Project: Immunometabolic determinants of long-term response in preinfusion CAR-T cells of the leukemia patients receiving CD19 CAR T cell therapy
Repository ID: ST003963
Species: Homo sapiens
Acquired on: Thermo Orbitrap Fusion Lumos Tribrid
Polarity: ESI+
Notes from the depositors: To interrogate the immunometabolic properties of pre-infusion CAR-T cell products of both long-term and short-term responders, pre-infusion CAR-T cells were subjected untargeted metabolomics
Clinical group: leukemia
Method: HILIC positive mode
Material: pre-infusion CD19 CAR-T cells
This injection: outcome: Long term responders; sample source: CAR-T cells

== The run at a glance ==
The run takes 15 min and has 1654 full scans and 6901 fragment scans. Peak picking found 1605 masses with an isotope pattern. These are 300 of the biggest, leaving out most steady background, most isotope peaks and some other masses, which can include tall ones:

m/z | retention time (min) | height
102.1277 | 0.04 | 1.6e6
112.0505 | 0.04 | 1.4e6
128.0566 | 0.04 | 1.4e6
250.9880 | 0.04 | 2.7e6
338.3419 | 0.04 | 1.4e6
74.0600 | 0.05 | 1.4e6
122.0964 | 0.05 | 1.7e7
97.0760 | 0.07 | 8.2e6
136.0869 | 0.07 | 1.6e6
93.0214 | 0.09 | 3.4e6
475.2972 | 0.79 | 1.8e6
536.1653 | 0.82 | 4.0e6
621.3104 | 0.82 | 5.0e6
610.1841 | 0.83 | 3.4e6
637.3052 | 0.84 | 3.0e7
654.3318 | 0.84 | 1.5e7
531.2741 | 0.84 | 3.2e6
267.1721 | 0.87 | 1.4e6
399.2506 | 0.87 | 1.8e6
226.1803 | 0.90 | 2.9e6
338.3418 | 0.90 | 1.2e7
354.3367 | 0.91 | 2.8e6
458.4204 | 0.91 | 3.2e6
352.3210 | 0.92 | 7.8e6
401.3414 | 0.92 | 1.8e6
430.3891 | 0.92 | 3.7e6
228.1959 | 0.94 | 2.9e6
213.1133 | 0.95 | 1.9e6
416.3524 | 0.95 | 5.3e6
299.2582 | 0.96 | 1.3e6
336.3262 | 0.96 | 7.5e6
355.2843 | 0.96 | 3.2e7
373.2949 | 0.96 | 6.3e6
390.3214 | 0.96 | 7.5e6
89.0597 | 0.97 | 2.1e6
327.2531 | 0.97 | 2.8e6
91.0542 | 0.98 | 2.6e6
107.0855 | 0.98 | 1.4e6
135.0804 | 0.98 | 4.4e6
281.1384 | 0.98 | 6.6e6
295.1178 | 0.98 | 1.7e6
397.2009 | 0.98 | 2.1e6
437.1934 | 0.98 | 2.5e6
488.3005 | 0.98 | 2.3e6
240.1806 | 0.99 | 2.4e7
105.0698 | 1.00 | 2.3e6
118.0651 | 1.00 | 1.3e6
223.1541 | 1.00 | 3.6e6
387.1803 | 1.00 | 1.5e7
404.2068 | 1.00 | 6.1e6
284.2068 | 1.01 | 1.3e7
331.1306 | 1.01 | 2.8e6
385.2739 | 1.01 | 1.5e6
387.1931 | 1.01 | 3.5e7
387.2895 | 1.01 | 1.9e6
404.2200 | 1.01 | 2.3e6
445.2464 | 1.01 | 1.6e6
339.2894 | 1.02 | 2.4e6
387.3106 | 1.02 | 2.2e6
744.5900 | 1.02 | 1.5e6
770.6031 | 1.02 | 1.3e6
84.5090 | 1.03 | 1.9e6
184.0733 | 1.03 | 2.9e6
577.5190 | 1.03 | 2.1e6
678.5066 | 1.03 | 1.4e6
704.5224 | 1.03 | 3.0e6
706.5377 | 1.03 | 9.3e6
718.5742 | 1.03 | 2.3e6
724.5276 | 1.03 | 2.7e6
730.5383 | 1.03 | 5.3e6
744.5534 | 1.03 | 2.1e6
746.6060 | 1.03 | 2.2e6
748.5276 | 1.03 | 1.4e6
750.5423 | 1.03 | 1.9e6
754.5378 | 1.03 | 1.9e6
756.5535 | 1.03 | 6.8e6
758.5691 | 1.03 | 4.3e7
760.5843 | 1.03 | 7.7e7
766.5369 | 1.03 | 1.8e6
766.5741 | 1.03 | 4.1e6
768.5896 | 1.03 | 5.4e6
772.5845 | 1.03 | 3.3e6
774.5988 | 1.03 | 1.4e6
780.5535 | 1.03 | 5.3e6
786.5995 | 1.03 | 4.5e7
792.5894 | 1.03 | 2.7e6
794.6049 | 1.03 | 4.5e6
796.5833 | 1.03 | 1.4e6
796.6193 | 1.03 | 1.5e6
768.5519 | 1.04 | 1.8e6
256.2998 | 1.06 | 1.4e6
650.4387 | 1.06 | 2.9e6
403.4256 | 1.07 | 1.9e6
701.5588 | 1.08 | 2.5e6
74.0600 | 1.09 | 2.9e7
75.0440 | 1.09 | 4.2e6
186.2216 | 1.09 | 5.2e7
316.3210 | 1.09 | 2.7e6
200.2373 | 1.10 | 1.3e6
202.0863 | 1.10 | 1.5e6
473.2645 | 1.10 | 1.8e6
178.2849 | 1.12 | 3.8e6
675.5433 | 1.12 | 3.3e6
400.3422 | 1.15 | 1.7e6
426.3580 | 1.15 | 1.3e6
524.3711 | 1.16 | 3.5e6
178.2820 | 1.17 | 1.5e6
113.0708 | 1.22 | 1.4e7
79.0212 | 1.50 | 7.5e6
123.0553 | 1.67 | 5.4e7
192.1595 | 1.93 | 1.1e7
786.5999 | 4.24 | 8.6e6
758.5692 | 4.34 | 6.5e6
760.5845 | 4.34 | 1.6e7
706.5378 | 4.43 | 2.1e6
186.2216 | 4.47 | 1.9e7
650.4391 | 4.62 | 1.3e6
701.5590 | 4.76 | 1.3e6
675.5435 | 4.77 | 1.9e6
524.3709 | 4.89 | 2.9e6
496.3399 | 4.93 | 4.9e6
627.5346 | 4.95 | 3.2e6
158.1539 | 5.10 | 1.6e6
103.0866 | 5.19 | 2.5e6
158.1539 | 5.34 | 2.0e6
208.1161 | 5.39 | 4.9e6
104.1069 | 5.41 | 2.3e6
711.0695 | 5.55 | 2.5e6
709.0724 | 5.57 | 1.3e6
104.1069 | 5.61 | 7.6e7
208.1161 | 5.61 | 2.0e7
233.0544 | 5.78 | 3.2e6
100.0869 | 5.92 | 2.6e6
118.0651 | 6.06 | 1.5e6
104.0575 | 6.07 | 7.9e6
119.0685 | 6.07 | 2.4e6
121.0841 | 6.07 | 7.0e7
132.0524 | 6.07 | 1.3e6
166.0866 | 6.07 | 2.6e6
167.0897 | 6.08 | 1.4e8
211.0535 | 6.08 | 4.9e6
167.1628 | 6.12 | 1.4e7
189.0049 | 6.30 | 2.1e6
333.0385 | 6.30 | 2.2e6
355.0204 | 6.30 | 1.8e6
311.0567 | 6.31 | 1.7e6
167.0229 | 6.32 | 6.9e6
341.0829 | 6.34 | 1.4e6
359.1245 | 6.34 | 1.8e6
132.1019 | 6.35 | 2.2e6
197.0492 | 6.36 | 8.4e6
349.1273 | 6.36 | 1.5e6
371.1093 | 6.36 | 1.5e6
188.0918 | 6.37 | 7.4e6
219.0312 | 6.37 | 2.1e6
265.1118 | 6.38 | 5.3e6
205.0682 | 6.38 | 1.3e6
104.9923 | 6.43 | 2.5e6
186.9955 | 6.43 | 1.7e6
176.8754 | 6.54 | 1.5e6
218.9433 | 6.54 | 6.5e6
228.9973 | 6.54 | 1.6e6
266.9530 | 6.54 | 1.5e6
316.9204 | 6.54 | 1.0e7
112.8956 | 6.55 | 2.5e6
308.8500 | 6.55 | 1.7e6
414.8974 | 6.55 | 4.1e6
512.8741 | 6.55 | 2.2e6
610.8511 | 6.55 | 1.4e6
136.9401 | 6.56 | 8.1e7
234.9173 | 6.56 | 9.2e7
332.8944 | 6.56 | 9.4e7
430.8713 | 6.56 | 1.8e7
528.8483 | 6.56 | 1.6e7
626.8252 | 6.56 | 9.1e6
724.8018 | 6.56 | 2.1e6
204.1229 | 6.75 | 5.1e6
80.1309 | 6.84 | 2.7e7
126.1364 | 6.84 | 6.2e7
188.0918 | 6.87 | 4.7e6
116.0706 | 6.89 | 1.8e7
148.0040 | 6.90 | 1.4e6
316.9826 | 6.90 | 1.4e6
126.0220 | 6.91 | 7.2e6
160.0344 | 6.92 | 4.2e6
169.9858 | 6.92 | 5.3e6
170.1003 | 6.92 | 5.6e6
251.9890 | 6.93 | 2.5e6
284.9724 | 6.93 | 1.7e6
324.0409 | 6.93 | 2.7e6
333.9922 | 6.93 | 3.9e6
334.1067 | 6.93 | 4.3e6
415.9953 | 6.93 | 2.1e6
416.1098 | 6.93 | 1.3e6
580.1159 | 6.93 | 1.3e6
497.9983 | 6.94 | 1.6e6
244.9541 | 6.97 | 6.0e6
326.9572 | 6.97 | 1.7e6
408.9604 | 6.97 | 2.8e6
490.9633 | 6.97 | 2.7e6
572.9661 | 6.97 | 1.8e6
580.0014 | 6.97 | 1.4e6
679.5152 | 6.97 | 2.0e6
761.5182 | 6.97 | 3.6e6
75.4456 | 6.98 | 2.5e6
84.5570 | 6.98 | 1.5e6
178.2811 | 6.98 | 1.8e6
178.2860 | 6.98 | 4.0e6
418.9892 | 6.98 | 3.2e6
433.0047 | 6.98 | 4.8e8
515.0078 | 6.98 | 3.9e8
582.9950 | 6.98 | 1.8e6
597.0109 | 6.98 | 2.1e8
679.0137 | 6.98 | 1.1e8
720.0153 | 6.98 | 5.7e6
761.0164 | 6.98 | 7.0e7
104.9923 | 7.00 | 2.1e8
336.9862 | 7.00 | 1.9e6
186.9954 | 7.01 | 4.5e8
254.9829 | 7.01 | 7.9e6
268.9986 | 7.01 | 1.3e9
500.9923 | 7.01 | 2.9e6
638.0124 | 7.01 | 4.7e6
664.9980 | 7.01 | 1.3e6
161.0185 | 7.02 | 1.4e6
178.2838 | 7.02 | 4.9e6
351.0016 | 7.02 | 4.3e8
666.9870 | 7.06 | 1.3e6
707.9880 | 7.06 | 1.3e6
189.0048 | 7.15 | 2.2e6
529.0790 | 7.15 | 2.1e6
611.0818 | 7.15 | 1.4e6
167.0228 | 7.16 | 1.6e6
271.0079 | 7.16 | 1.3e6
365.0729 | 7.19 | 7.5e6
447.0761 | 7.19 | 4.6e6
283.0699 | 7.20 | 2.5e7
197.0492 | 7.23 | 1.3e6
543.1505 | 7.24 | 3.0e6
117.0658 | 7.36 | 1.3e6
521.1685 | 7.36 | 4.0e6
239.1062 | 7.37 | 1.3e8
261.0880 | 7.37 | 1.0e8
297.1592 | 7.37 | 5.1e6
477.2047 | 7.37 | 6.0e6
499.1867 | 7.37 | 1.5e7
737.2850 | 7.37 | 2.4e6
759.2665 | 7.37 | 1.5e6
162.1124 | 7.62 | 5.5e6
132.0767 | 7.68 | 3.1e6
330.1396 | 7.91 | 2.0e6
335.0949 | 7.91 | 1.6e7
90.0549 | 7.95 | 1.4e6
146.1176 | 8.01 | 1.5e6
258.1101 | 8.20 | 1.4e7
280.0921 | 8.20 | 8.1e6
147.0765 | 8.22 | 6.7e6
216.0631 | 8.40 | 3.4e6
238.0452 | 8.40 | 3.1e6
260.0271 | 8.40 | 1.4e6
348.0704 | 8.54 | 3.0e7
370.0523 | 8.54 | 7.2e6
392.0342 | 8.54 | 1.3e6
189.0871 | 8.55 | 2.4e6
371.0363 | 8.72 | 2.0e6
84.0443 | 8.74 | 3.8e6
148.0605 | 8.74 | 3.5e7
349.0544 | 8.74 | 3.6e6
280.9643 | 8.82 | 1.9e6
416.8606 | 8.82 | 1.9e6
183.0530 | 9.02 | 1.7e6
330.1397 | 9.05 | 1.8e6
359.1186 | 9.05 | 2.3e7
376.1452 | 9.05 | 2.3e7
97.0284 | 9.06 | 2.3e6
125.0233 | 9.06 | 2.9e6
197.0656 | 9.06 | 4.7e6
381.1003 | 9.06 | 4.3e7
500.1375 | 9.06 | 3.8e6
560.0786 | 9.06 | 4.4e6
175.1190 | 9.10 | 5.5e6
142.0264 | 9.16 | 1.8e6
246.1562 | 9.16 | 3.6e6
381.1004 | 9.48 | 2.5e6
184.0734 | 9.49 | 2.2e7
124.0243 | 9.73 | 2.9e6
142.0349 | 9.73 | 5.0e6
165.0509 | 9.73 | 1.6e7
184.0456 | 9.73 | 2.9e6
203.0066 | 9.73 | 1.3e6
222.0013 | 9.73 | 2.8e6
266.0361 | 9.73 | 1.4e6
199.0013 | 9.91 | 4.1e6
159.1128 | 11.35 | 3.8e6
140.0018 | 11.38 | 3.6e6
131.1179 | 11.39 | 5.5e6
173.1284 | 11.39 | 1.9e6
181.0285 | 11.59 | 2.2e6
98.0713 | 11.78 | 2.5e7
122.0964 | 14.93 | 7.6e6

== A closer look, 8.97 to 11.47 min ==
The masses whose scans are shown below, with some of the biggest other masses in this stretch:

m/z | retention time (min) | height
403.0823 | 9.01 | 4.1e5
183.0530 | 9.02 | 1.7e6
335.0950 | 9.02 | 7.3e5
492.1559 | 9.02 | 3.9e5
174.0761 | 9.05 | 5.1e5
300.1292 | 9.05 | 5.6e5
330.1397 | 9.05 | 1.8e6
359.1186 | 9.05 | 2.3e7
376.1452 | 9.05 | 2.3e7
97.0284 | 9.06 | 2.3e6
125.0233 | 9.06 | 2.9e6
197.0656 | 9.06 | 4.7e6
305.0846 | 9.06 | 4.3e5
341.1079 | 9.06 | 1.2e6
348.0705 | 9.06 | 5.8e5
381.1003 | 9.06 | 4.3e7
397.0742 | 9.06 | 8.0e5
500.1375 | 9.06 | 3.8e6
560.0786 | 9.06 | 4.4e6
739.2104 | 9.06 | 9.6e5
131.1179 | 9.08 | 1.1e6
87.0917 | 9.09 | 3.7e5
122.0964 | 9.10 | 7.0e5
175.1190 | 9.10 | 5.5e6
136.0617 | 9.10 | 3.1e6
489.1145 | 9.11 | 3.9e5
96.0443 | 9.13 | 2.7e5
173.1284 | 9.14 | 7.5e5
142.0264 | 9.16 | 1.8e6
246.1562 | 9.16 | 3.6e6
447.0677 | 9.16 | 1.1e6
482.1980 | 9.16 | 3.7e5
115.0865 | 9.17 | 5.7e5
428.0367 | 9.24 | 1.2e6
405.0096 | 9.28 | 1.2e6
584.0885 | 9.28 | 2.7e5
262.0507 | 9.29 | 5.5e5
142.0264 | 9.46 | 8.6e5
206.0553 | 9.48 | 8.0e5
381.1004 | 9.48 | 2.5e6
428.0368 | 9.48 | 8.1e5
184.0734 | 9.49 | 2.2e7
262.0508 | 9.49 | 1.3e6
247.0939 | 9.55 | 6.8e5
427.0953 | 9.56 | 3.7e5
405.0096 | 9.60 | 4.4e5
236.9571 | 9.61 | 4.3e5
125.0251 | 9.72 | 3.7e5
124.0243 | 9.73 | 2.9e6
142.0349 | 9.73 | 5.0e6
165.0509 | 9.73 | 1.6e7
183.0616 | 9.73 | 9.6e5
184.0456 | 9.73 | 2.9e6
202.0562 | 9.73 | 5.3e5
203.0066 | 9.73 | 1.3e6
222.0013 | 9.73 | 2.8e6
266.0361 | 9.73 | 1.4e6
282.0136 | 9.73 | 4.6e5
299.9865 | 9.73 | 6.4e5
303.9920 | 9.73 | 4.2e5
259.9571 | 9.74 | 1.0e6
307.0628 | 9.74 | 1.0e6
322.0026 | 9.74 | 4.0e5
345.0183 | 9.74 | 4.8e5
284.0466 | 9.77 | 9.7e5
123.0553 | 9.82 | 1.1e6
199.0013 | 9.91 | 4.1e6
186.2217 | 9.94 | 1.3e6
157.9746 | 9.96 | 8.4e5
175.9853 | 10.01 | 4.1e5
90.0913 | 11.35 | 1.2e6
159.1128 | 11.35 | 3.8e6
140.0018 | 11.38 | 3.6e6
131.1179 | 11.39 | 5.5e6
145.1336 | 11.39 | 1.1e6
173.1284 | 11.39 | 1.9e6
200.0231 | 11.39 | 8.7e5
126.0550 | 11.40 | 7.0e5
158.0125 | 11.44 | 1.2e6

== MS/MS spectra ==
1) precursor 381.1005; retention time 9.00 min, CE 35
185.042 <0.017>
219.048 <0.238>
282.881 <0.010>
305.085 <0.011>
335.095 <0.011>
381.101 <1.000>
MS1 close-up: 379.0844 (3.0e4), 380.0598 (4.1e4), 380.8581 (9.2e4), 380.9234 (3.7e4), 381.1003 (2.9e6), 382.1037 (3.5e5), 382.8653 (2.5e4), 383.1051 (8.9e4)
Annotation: [M+Na]+ of C12H22O12; a weak lead is Lactobionic acid, O=C(O)C(O)C(O)C(OC1OC(CO)C(O)C(O)C1O)C(O)CO or something close to it.
Fragment ions: 185.042: C6H10NaO5+; 219.048: C6H12NaO7+; 305.085: C10H18NaO9+ loss of C2H4O3; 335.095: C11H20NaO10+ loss of CH2O2; 381.101: C12H22NaO12+ (precursor)

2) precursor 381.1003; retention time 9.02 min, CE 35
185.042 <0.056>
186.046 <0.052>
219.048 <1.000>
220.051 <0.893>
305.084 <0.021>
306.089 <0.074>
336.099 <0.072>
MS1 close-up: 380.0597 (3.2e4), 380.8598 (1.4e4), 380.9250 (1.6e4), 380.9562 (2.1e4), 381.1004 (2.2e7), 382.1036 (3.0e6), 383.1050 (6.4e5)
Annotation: [M+Na]+ of C12H22O12; probably Lactobionic acid, O=C(O)C(O)C(O)C(OC1OC(CO)C(O)C(O)C1O)C(O)CO or a near isomer.
Possible structures for C12H22O12 [M+Na]+ (probability): Lactobionic acid, O=C(O)C(O)C(O)C(OC1OC(CO)C(O)C(O)C1O)C(O)CO (49%); melibionic acid, O=C(O)C(O)C(O)C(O)C(O)COC1OC(CO)C(O)C(O)C1O (6%); OCC1OC(OC2C(CO)OC(O)(O)C(O)C2O)C(O)C(O)C1O (5%); other (40%)
Fragment ions: 185.042: C6H10NaO5+; 219.048: C6H12NaO7+

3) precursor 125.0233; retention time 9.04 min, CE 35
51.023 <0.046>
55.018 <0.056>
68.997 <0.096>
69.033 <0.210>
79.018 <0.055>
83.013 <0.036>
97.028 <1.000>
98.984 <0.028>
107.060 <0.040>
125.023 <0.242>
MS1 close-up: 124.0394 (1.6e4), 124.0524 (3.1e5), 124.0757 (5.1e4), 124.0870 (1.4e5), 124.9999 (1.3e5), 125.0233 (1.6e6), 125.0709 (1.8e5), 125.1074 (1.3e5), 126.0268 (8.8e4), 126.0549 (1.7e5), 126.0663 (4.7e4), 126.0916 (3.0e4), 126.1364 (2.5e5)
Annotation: Composition C6H5O3+; not identified further. Possibly formed in the source.
Fragment ions: 51.023: C4H3+ loss of C2H2O3; 55.018: C3H3O+ loss of C3H2O2; 68.997: C3HO2+ loss of C3H4O; 69.033: C4H5O+ loss of C2O2; 79.018: C5H3O+ loss of CH2O2; 97.028: C5H5O2+ loss of CO; 125.023: C6H5O3+ (precursor)

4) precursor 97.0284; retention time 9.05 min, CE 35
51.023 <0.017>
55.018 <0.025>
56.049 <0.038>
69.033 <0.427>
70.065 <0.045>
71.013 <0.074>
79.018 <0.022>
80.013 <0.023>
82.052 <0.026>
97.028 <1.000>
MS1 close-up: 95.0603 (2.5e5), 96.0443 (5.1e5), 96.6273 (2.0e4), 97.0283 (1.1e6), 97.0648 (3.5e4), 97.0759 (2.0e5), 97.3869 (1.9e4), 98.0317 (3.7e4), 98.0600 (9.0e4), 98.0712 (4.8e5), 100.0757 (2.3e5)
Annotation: Comes out with scan 3, whose fragments include this mass, so it may be a piece formed before the scan. Going by this scan only: Precursor ion composition C5H5O2+; no structure assigned.
Fragment ions: 55.018: C3H3O+ loss of C2H2O; 69.033: C4H5O+ loss of CO; 71.013: C3H3O2+ loss of C2H2; 79.018: C5H3O+ loss of H2O; 97.028: C5H5O2+ (precursor)

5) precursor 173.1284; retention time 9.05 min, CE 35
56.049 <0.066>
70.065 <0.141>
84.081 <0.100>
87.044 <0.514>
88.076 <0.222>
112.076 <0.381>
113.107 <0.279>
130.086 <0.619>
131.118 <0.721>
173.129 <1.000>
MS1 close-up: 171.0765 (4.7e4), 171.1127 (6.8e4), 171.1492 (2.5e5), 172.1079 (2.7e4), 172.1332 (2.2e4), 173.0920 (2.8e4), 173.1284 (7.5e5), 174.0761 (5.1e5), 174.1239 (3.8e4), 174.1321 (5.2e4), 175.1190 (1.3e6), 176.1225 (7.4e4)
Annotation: [M+H]+ of C8H16N2O2; a weak lead is 1-[4-(2-hydroxyethyl)piperazin-1-yl]ethanone, CC(=O)N1CCN(CCO)CC1 or something close to it.
Possible structures for C8H16N2O2 [M+H]+ (probability): 1-[4-(2-hydroxyethyl)piperazin-1-yl]ethanone, CC(=O)N1CCN(CCO)CC1 (40%); 2-piperazin-1-ylethyl acetate, CC(=O)OCCN1CCNCC1 (11%); other (49%)
Fragment ions: 56.049: C3H6N+; 70.065: C4H8N+; 84.081: C5H10N+ loss of C3H7NO2; 87.044: C4H7O2+ loss of C4H10N2; 88.076: C4H10NO+ loss of C4H7NO; 112.076: C6H10NO+ loss of C2H7NO; 113.107: C6H13N2+ loss of C2H4O2; 130.086: C6H12NO2+ loss of C2H5N; 131.118: C6H15N2O+ loss of C2H2O; 173.129: C8H17N2O2+ (precursor)

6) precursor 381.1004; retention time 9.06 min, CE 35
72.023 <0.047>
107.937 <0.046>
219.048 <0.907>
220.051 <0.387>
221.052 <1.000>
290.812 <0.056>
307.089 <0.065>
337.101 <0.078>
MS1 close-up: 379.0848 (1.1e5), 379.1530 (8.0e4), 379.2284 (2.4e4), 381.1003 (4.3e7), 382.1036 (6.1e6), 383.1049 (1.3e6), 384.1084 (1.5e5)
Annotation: Ion formula probably C12H22NaO12+.

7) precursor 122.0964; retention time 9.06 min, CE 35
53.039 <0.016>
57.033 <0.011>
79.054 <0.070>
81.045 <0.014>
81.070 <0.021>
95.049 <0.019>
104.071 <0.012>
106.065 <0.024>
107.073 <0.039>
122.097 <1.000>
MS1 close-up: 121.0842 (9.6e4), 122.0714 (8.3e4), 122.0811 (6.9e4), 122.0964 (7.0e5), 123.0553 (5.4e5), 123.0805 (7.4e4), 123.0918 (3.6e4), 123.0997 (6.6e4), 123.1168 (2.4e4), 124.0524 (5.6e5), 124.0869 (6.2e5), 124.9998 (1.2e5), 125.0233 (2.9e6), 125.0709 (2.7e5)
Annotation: Composition C8H12N+; not identified further.
Fragment ions: 53.039: C4H5+ loss of C4H7N; 79.054: C6H7+ loss of C2H5N; 81.070: C6H9+ loss of C2H3N; 106.065: C7H8N+ loss of CH4; 107.073: C7H9N+•; 122.097: C8H12N+ (precursor)

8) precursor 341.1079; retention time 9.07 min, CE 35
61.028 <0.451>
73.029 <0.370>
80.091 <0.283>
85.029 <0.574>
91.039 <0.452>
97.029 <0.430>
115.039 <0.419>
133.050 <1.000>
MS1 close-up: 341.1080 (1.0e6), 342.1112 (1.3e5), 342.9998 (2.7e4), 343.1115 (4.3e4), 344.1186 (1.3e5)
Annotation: Composition C12H21O11+; not identified further.
Possible structures for C12H22O12 [M+H-H2O]+ (probability): Lactobionic acid, O=C(O)C(O)C(O)C(OC1OC(CO)C(O)C(O)C1O)C(O)CO (26%); melibionic acid, O=C(O)C(O)C(O)C(O)C(O)COC1OC(CO)C(O)C(O)C1O (5%); other (69%)
Fragment ions: 61.028: C2H5O2+; 73.029: C3H5O2+; 85.029: C4H5O2+; 91.039: C3H7O3+; 97.029: C5H5O2+; 115.039: C5H7O3+; 133.050: C5H9O4+

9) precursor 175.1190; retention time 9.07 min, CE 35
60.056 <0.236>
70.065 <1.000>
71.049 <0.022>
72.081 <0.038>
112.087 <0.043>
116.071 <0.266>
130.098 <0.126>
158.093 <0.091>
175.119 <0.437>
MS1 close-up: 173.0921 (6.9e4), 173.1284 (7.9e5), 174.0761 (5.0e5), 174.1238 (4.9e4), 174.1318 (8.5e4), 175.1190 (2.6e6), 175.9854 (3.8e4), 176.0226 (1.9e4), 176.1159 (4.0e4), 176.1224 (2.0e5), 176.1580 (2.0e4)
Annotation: Putatively Arginine (C6H14N4O2, [M+H]+): OC(=O)C(N)CCCNC(=N)N.
Fragment ions: 70.065: C4H8N+; 71.049: C4H7O+; 72.081: C4H10N+; 112.087: C5H10N3+ loss of CH5NO2; 116.071: C5H10NO2+ loss of CH5N3; 130.098: C5H12N3O+ loss of CH3NO; 158.093: C6H12N3O2+ loss of NH3; 175.119: C6H15N4O2+ (precursor)

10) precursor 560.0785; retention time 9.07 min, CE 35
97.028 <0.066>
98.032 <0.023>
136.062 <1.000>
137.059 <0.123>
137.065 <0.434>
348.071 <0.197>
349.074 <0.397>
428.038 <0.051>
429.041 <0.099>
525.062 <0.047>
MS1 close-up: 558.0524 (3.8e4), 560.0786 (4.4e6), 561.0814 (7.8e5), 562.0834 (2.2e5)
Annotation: [M+H]+ of C15H23N5O14P2: Adenosine 5'-diphosphoribose, Nc1ncnc2c1ncn2C1OC(COP(=O)(O)OP(=O)(O)OCC(O)C(O)C(O)C=O)C(O)C1O, or an isomer much like it.
Possible structures for C15H23N5O14P2 [M+H]+ (probability): Adenosine 5'-diphosphoribose, Nc1ncnc2c1ncn2C1OC(COP(=O)(O)OP(=O)(O)OCC2OC(O)C(O)C2O)C(O)C1O (30%); 2'-(5-phosphoribosyl)-5'-AMP, Nc1ncnc2c1ncn2C1OC(COP(=O)(O)O)C(O)C1OC1OC(COP(=O)(O)O)C(O)C1O (3%); Nc1ncnc2c1ncn2C1OC(COP(=O)(OCC(O)C(O)C(O)C=O)OP(=O)(O)O)C(O)C1O (3%); other (64%)
Fragment ions: 97.028: C5H5O2+; 136.062: C5H6N5+; 428.038: C10H16N5O10P2+; 429.041: C7H19N4O13P2+

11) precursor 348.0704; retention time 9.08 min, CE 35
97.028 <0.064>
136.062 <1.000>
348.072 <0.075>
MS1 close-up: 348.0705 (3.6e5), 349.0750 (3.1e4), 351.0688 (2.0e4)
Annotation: Elutes with scan 10, whose fragments include this mass, so it may be a piece formed before the scan. From this scan alone: Composition C10H15N5O7P+; not identified further. Possibly formed in the source.
Fragment ions: 97.028: C5H5O2+; 136.062: C5H6N5+; 348.072: C10H15N5O7P+ (precursor)

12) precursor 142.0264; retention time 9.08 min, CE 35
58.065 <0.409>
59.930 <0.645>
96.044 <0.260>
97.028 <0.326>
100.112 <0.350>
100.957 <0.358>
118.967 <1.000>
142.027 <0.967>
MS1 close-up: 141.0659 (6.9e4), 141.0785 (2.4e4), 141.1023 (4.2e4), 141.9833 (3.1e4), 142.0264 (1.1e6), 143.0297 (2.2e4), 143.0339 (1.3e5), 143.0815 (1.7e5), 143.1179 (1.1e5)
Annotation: Likely inorganic or metal-containing ion.

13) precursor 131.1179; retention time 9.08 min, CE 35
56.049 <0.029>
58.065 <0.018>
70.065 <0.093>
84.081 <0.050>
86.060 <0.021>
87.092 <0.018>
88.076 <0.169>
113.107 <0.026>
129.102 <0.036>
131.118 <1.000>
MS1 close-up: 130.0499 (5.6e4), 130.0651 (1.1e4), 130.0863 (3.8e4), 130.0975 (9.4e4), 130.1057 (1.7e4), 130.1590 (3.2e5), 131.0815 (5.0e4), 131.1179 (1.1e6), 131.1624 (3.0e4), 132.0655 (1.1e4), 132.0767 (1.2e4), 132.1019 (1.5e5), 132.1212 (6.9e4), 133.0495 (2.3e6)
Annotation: Tentative: 1-Piperazineethanol (C6H14N2O, [M+H]+), OCCN1CCNCC1, or a close isomer.
Fragment ions: 56.049: C3H6N+ loss of C3H9NO; 58.065: C3H8N+ loss of C3H7NO; 70.065: C4H8N+ loss of C2H7NO; 84.081: C5H10N+ loss of CH5NO; 88.076: C4H10NO+ loss of C2H5N; 113.107: C6H13N2+ loss of H2O; 131.118: C6H15N2O+ (precursor)

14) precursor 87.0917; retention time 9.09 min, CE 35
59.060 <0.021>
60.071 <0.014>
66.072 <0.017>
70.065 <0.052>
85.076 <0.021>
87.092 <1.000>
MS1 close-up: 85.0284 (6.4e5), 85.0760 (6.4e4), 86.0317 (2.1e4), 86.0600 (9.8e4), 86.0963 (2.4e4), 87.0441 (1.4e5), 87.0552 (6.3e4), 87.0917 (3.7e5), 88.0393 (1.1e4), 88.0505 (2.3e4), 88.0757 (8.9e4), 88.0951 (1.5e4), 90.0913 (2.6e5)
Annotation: Composition C4H11N2+; not identified further.
Fragment ions: 59.060: C2H7N2+ loss of C2H4; 70.065: C4H8N+ loss of NH3; 87.092: C4H11N2+ (precursor)

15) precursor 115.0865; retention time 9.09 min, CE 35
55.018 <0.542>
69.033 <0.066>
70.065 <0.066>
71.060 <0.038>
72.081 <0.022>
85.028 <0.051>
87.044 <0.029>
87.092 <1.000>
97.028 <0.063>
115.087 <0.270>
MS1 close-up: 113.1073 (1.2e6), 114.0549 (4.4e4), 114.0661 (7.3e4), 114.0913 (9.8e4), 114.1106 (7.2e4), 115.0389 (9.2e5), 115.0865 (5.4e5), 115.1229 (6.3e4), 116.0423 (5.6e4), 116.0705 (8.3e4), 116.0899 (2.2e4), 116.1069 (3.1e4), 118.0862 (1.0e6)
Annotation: Ion C5H11N2O+, likely [M+H]+ of C5H10N2O; structure open.
Possible structures for C5H10N2O [M+H]+ (probability): 1-piperazinecarboxaldehyde, O=CN1CCNCC1 (18%); other (82%)
Fragment ions: 55.018: C3H3O+ loss of C2H8N2; 69.033: C4H5O+ loss of CH6N2; 70.065: C4H8N+ loss of CH3NO; 87.092: C4H11N2+ loss of CO; 115.087: C5H11N2O+ (precursor)

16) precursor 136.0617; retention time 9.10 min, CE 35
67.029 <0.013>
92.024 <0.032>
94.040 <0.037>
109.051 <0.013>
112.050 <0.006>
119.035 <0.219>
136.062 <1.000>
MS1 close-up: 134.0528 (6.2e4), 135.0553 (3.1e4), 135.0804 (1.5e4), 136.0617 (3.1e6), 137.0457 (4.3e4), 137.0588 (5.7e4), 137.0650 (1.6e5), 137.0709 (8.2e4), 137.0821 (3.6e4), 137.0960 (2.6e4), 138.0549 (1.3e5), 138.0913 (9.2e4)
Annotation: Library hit: Adenine; C5H5N5; [M+H]+; [nH]1cnc2c(N)ncnc12.
Fragment ions: 67.029: C3H3N2+ loss of C2H3N3; 92.024: C4H2N3+ loss of CH4N2; 94.040: C4H4N3+ loss of CH2N2; 109.051: C4H5N4+ loss of HCN; 119.035: C5H3N4+ loss of NH3; 136.062: C5H6N5+ (precursor)

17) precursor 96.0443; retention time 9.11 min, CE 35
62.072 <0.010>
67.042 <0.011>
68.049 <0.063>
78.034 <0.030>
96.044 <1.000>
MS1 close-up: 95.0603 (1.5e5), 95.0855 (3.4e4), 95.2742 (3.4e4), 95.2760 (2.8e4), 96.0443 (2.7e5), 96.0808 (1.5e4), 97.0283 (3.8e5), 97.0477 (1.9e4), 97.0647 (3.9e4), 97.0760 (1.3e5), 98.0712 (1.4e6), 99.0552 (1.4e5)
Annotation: Composition C5H6NO+; not identified further. Possibly formed in the source.
Fragment ions: 68.049: C4H6N+ loss of CO; 78.034: C5H4N+ loss of H2O; 96.044: C5H6NO+ (precursor)

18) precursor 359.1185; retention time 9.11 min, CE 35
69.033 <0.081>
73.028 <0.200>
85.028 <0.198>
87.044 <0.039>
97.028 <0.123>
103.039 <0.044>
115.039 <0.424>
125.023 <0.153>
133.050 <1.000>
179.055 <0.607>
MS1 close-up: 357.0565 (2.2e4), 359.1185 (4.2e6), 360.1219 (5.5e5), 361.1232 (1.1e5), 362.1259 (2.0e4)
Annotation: Appears at about the same time as scan 2, and together they fit one molecule, C12H22O12, as [M+Na]+ there and [M+H]+ here. Neutral formula C12H22O12 ([M+H]+); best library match Lactobionic acid, SMILES O=C(O)C(O)C(O)C(OC1OC(CO)C(O)C(O)C1O)C(O)CO. Isomers are not excluded.
Fragment ions: 69.033: C4H5O+; 73.028: C3H5O2+; 85.028: C4H5O2+; 87.044: C4H7O2+; 97.028: C5H5O2+; 103.039: C4H7O3+; 115.039: C5H7O3+; 125.023: C6H5O3+; 133.050: C5H9O4+; 179.055: C6H11O6+

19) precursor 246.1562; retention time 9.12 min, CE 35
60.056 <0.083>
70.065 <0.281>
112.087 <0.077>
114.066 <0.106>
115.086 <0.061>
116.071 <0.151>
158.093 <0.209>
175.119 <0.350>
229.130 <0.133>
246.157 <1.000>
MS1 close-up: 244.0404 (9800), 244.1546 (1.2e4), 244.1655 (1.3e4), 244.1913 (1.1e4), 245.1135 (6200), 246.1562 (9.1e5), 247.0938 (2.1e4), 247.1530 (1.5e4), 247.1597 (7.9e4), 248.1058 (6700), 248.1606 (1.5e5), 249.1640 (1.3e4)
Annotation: Level 3: related to the [M+H]+ ion of C4:0 N-Acyl Arginine, CCCC(=O)NC(CCCN=C(N)N)C(=O)O, with +N -CH (+0.9952 Da). So [M+H]+ of C9H19N5O3. The formula is firmer than the structure.
Fragment ions: 70.065: C4H8N+; 112.087: C5H10N3+; 114.066: C4H8N3O+; 115.086: C5H11N2O+; 116.071: C5H10NO2+; 158.093: C6H12N3O2+ loss of C3H8N2O; 175.119: C6H15N4O2+ loss of C3H5NO; 229.130: C9H17N4O3+ loss of NH3; 246.157: C9H20N5O3+ (precursor)

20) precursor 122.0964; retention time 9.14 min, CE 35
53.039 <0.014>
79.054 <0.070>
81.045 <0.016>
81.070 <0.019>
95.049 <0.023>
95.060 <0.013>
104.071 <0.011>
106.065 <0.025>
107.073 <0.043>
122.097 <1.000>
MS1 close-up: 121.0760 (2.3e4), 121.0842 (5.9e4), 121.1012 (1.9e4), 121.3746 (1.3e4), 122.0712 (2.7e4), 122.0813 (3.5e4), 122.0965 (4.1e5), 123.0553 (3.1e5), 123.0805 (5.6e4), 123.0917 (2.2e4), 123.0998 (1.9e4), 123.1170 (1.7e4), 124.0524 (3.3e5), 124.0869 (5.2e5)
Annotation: Ion C8H12N+, likely [M+H]+ of C8H11N; structure open.
Possible structures for C8H11N [M+H]+ (probability): 2,4,6-Trimethylpyridine, Cc1cc(C)nc(C)c1 (41%); 2,3,6-trimethylpyridine, Cc1ccc(C)c(C)n1 (6%); other (53%)
Fragment ions: 53.039: C4H5+ loss of C4H7N; 79.054: C6H7+ loss of C2H5N; 81.070: C6H9+ loss of C2H3N; 106.065: C7H8N+ loss of CH4; 107.073: C7H9N+•; 122.097: C8H12N+ (precursor)

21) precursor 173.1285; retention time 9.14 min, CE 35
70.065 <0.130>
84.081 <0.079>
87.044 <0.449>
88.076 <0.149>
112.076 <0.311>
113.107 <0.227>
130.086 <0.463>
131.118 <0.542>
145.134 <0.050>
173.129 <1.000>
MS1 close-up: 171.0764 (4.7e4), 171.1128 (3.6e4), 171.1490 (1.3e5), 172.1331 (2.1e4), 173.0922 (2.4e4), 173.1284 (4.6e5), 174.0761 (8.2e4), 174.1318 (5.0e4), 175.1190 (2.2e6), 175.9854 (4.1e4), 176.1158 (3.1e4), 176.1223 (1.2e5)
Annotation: Composition C8H17N2O2+; not identified further.
Fragment ions: 70.065: C4H8N+; 84.081: C5H10N+ loss of C3H7NO2; 87.044: C4H7O2+ loss of C4H10N2; 88.076: C4H10NO+ loss of C4H7NO; 112.076: C6H10NO+ loss of C2H7NO; 113.107: C6H13N2+ loss of C2H4O2; 130.086: C6H12NO2+ loss of C2H5N; 131.118: C6H15N2O+ loss of C2H2O; 145.134: C7H17N2O+ loss of CO; 173.129: C8H17N2O2+ (precursor)

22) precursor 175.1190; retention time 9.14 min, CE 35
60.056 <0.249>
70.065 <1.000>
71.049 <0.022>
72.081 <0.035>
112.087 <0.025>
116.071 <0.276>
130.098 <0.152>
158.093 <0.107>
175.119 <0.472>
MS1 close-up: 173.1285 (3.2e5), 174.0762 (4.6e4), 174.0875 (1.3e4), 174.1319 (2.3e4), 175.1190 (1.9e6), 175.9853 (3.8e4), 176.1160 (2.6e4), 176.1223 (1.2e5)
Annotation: [M+H]+, C6H14N4O2, C(CNC(=N)N)CC(N)C(=O)O, Arginine [level 2].
Fragment ions: 70.065: C4H8N+; 71.049: C4H7O+; 72.081: C4H10N+; 112.087: C5H10N3+ loss of CH5NO2; 116.071: C5H10NO2+ loss of CH5N3; 130.098: C5H12N3O+ loss of CH3NO; 158.093: C6H12N3O2+ loss of NH3; 175.119: C6H15N4O2+ (precursor)

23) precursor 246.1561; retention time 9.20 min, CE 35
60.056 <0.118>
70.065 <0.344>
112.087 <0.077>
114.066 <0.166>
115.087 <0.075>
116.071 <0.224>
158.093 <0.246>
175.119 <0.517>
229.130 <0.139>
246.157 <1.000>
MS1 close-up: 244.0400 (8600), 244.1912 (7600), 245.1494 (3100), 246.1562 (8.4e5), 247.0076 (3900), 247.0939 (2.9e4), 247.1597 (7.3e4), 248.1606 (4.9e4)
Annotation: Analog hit: C4:0 N-Acyl Arginine | CCCC(=O)NC(CCCN=C(N)N)C(=O)O | [M+H]+ | delta +0.9952 | +N -CH. Ion C9H20N5O3+, neutral C9H19N5O3. The formula is firmer than the structure.
Fragment ions: 70.065: C4H8N+; 112.087: C5H10N3+; 114.066: C4H8N3O+; 115.087: C5H11N2O+; 116.071: C5H10NO2+; 158.093: C6H12N3O2+ loss of C3H8N2O; 175.119: C6H15N4O2+ loss of C3H5NO; 229.130: C9H17N4O3+ loss of NH3; 246.157: C9H20N5O3+ (precursor)

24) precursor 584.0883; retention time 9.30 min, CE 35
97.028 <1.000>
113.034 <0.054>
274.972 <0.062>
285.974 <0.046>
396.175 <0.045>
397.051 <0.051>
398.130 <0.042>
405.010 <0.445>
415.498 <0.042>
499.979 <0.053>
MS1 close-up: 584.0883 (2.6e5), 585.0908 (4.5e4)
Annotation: [M+NH4]+ of C15H24N2O17P2; a weak lead is Uridine diphosphate glucose, O=c1nc(O)ccn1C1OC(COP(=O)(O)OP(=O)(O)OC2OC(CO)C(O)C(O)C2O)C(O)C1O or something close to it.
Fragment ions: 97.028: C5H5O2+; 113.034: C4H5N2O2+; 274.972: C5H9O9P2+; 285.974: C9H5NO8P+; 398.130: C14H24NO12+; 405.010: C9H15N2O12P2+

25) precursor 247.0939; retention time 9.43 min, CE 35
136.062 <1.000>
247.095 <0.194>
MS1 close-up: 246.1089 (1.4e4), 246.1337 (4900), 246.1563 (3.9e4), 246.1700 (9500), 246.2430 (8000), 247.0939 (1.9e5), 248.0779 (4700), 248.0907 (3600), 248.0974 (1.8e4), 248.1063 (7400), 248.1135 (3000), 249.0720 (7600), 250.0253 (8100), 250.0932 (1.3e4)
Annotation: Composition C10H11N6O2+; not identified further. This scan alone may not settle the call.
Possible structures for C10H10N6O2 [M+H]+ (probability): Nc1ncnc2c1ncn2C1CCC(=O)NC1=O (in silico) (8%); O=C1CCC(C(=O)Nc2ncnc3nc[nH]c23)N1 (in silico) (4%); other (88%)
Fragment ions: 136.062: C5H6N5+; 247.095: C10H11N6O2+ (precursor)

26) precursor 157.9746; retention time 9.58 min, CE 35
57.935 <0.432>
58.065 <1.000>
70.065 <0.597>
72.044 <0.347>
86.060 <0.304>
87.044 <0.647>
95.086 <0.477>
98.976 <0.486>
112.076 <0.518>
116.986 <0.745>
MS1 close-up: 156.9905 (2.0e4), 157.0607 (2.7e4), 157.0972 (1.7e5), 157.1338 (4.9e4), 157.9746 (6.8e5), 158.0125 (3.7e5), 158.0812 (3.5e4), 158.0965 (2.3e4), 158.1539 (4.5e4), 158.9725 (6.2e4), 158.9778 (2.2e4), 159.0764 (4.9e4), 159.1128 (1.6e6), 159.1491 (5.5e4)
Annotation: Unknown.

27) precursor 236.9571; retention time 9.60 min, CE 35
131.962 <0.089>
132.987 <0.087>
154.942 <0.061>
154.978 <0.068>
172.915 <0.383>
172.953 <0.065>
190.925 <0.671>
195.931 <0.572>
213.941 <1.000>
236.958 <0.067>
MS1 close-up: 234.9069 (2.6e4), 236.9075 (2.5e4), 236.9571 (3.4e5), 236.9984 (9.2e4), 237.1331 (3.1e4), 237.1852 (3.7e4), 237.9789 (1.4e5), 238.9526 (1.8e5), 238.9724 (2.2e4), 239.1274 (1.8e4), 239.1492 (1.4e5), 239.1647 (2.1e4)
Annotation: Likely inorganic or metal-containing ion.

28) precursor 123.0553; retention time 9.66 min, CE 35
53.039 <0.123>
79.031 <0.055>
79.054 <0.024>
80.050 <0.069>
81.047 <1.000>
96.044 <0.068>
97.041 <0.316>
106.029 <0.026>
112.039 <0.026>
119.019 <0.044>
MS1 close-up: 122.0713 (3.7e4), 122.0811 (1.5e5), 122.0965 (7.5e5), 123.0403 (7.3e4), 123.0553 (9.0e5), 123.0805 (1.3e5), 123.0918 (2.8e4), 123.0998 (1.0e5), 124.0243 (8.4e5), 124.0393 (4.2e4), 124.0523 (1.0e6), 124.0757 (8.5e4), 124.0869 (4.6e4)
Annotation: Composition C6H7N2O+; not identified further. Some main peaks are unassigned, so the spectrum may be mixed.

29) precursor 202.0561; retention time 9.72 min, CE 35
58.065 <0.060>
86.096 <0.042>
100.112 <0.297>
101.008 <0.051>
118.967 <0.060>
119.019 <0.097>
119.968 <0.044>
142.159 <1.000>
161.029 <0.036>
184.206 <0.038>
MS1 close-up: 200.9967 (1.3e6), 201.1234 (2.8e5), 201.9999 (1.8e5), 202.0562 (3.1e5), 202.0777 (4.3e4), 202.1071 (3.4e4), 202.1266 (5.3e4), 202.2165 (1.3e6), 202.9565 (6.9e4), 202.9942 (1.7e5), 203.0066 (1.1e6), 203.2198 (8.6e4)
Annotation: Not annotated. The spectrum may be mixed.

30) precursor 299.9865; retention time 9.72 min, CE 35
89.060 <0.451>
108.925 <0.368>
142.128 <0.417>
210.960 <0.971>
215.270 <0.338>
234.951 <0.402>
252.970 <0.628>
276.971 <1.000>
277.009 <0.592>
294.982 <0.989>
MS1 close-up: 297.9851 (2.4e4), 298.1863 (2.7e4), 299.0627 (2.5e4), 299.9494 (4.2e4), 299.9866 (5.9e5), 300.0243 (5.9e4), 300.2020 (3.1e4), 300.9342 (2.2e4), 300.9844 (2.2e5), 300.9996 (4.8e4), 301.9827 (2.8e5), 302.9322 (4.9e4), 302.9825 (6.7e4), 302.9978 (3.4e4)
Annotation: Likely inorganic or metal-containing ion. This scan alone may not settle the call.

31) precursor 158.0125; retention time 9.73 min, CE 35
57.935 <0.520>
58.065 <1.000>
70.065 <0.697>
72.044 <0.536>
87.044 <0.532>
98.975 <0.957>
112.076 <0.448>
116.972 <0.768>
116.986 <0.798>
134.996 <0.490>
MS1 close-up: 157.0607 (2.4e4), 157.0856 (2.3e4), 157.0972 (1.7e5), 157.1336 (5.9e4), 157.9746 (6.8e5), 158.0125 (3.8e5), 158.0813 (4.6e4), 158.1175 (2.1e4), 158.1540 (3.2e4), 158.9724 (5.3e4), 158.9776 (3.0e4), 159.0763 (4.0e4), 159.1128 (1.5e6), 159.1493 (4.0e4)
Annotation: Likely inorganic or metal-containing ion. This scan alone may not settle the call. The spectrum may be mixed.

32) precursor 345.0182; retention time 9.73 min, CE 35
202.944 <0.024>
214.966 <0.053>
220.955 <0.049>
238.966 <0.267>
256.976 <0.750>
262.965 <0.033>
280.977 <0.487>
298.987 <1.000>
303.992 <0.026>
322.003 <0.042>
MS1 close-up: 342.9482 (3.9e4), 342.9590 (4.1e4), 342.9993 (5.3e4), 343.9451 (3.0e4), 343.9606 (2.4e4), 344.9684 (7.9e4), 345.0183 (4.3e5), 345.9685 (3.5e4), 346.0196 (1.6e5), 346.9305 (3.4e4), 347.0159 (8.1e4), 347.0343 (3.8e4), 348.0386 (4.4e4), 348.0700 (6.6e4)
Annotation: Likely inorganic or metal-containing ion.

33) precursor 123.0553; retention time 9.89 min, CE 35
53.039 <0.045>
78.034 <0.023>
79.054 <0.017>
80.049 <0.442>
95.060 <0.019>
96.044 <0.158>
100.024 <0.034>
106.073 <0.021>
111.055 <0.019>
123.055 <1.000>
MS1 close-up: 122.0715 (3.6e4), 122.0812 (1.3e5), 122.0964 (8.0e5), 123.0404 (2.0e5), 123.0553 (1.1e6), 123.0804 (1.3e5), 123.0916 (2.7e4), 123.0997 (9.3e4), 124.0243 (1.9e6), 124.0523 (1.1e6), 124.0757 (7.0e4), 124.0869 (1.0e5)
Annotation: [M+H]+, C6H6N2O, NC(=O)c1cccnc1, Nicotinamide [level 2] The spectrum does not separate it from Isonicotinamide (NC(=O)c1ccncc1).
Fragment ions: 53.039: C4H5+ loss of C2H2N2O; 78.034: C5H4N+ loss of CH3NO; 80.049: C5H6N+ loss of HNCO; 96.044: C5H6NO+ loss of HCN; 123.055: C6H7N2O+ (precursor)

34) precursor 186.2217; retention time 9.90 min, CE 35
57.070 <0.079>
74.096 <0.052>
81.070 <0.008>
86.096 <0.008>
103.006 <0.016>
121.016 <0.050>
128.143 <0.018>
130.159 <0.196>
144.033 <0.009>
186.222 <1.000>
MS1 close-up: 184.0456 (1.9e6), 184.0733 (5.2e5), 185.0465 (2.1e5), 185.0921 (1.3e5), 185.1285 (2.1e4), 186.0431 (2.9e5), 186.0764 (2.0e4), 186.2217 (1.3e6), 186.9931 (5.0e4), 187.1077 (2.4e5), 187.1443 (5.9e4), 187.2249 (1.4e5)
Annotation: Composition C12H28N+; not identified further.
Fragment ions: 57.070: C4H9+; 74.096: C4H12N+; 86.096: C5H12N+; 128.143: C8H18N+ loss of C4H10; 130.159: C8H20N+ loss of C4H8; 186.222: C12H28N+ (precursor)

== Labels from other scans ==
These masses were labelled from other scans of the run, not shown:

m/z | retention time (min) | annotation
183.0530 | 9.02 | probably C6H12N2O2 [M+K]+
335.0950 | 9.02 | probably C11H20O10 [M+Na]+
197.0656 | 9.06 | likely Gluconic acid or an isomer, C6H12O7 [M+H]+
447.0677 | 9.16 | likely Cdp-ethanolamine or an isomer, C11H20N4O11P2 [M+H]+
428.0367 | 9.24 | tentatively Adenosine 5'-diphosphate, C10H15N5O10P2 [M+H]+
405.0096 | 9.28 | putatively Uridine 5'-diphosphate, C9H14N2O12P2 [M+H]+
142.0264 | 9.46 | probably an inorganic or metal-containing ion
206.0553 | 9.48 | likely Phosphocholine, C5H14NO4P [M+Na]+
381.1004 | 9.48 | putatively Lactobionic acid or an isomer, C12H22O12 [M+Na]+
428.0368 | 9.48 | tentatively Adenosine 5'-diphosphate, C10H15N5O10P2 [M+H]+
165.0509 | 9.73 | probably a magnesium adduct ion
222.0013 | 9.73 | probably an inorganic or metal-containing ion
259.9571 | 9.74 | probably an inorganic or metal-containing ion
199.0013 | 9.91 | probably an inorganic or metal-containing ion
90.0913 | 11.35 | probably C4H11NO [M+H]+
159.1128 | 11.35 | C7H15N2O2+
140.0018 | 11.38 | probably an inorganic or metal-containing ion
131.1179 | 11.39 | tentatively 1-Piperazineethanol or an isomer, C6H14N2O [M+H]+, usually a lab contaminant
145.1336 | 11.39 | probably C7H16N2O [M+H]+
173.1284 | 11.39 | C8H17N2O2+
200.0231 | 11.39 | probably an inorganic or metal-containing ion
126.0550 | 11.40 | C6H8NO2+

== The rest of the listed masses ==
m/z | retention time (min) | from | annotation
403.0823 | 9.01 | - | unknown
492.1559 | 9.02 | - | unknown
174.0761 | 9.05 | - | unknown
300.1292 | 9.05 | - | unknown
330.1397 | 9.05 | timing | probably [M+NH4]+ of the molecule that gives 335.0950 (C11H20O10)
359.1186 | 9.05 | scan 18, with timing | probably [M+H]+ of the molecule that gives 381.1003 (likely Lactobionic acid or an isomer)
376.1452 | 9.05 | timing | probably [M+NH4]+ of the molecule that gives 381.1003 (likely Lactobionic acid or an isomer)
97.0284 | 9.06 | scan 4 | C5H5O2+
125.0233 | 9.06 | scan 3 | C6H5O3+
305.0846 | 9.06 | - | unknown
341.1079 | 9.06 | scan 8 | C12H21O11+
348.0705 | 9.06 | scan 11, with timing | C10H15N5O7P+, probably an in-source fragment of the molecule that gives 560.0786 (Adenosine 5'-diphosphoribose or an isomer)
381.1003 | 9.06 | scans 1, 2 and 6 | likely Lactobionic acid or an isomer, C12H22O12 [M+Na]+
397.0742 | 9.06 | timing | probably [M+K]+ of the molecule that gives 381.1003 (likely Lactobionic acid or an isomer)
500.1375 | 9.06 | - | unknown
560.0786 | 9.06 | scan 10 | Adenosine 5'-diphosphoribose or an isomer, C15H23N5O14P2 [M+H]+
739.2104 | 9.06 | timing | probably [2M+Na]+ of the molecule that gives 381.1003 (likely Lactobionic acid or an isomer)
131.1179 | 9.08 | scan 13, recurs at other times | tentatively 1-Piperazineethanol or an isomer, C6H14N2O [M+H]+, usually a lab contaminant (perhaps background, or a peak's tail)
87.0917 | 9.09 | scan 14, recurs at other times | C4H11N2+ (perhaps background, or a peak's tail)
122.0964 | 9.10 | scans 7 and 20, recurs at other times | probably C8H11N [M+H]+ (perhaps background, or a peak's tail)
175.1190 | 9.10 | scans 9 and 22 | putatively Arginine, C6H14N4O2 [M+H]+
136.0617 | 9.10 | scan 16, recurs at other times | putatively Adenine, C5H5N5 [M+H]+ (perhaps background, or a peak's tail)
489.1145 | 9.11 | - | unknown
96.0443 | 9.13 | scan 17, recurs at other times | C5H6NO+ (perhaps background, or a peak's tail)
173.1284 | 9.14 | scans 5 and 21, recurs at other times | tentatively 1-[4-(2-hydroxyethyl)piperazin-1-yl]ethanone or an isomer, C8H16N2O2 [M+H]+ (perhaps background, or a peak's tail)
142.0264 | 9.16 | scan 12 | probably an inorganic or metal-containing ion
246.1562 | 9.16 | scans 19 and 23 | probably C9H19N5O3 [M+H]+
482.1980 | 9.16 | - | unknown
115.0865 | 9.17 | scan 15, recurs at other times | probably C5H10N2O [M+H]+ (perhaps background, or a peak's tail)
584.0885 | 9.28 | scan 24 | tentatively Uridine diphosphate glucose or an isomer, C15H24N2O17P2 [M+NH4]+
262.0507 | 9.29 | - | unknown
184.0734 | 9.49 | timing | probably [M+H]+ of the molecule that gives 206.0553 (likely Phosphocholine)
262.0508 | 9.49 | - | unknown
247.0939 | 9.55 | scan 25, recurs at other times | probably C10H11N6O2+ (perhaps background, or a peak's tail)
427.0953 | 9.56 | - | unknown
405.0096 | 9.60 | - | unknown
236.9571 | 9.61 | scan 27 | probably an inorganic or metal-containing ion
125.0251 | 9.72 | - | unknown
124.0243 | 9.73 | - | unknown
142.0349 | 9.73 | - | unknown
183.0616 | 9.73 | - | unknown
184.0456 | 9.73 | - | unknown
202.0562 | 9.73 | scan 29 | unknown
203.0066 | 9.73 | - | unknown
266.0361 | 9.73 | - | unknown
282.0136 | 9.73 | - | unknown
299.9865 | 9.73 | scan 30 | probably an inorganic or metal-containing ion
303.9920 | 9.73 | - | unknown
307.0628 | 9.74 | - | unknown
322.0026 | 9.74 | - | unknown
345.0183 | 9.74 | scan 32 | probably an inorganic or metal-containing ion
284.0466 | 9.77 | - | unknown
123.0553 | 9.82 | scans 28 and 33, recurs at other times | putatively Nicotinamide or an isomer, C6H6N2O [M+H]+ (perhaps background, or a peak's tail)
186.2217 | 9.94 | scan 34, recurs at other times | C12H28N+ (perhaps background, or a peak's tail)
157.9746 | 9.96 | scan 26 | unknown
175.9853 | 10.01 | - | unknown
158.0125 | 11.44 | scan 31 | probably an inorganic or metal-containing ion

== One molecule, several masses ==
- At 9.02 min, 2 masses probably come from one molecule, C11H20O10: 335.0950 [M+Na]+ and 330.1397 [M+NH4]+.
- At 9.06 min, 5 masses probably come from one molecule, likely Lactobionic acid or an isomer (C12H22O12): 381.1003 [M+Na]+, 359.1186 [M+H]+, 376.1452 [M+NH4]+, 397.0742 [M+K]+ and 739.2104 [2M+Na]+.
- At 9.06 min, 2 masses probably come from one molecule, Adenosine 5'-diphosphoribose or an isomer (C15H23N5O14P2): 560.0786 [M+H]+ and 348.0705 fragment.
- At 9.48 min, 2 masses probably come from one molecule, likely Phosphocholine (C5H14NO4P): 206.0553 [M+Na]+ and 184.0734 [M+H]+.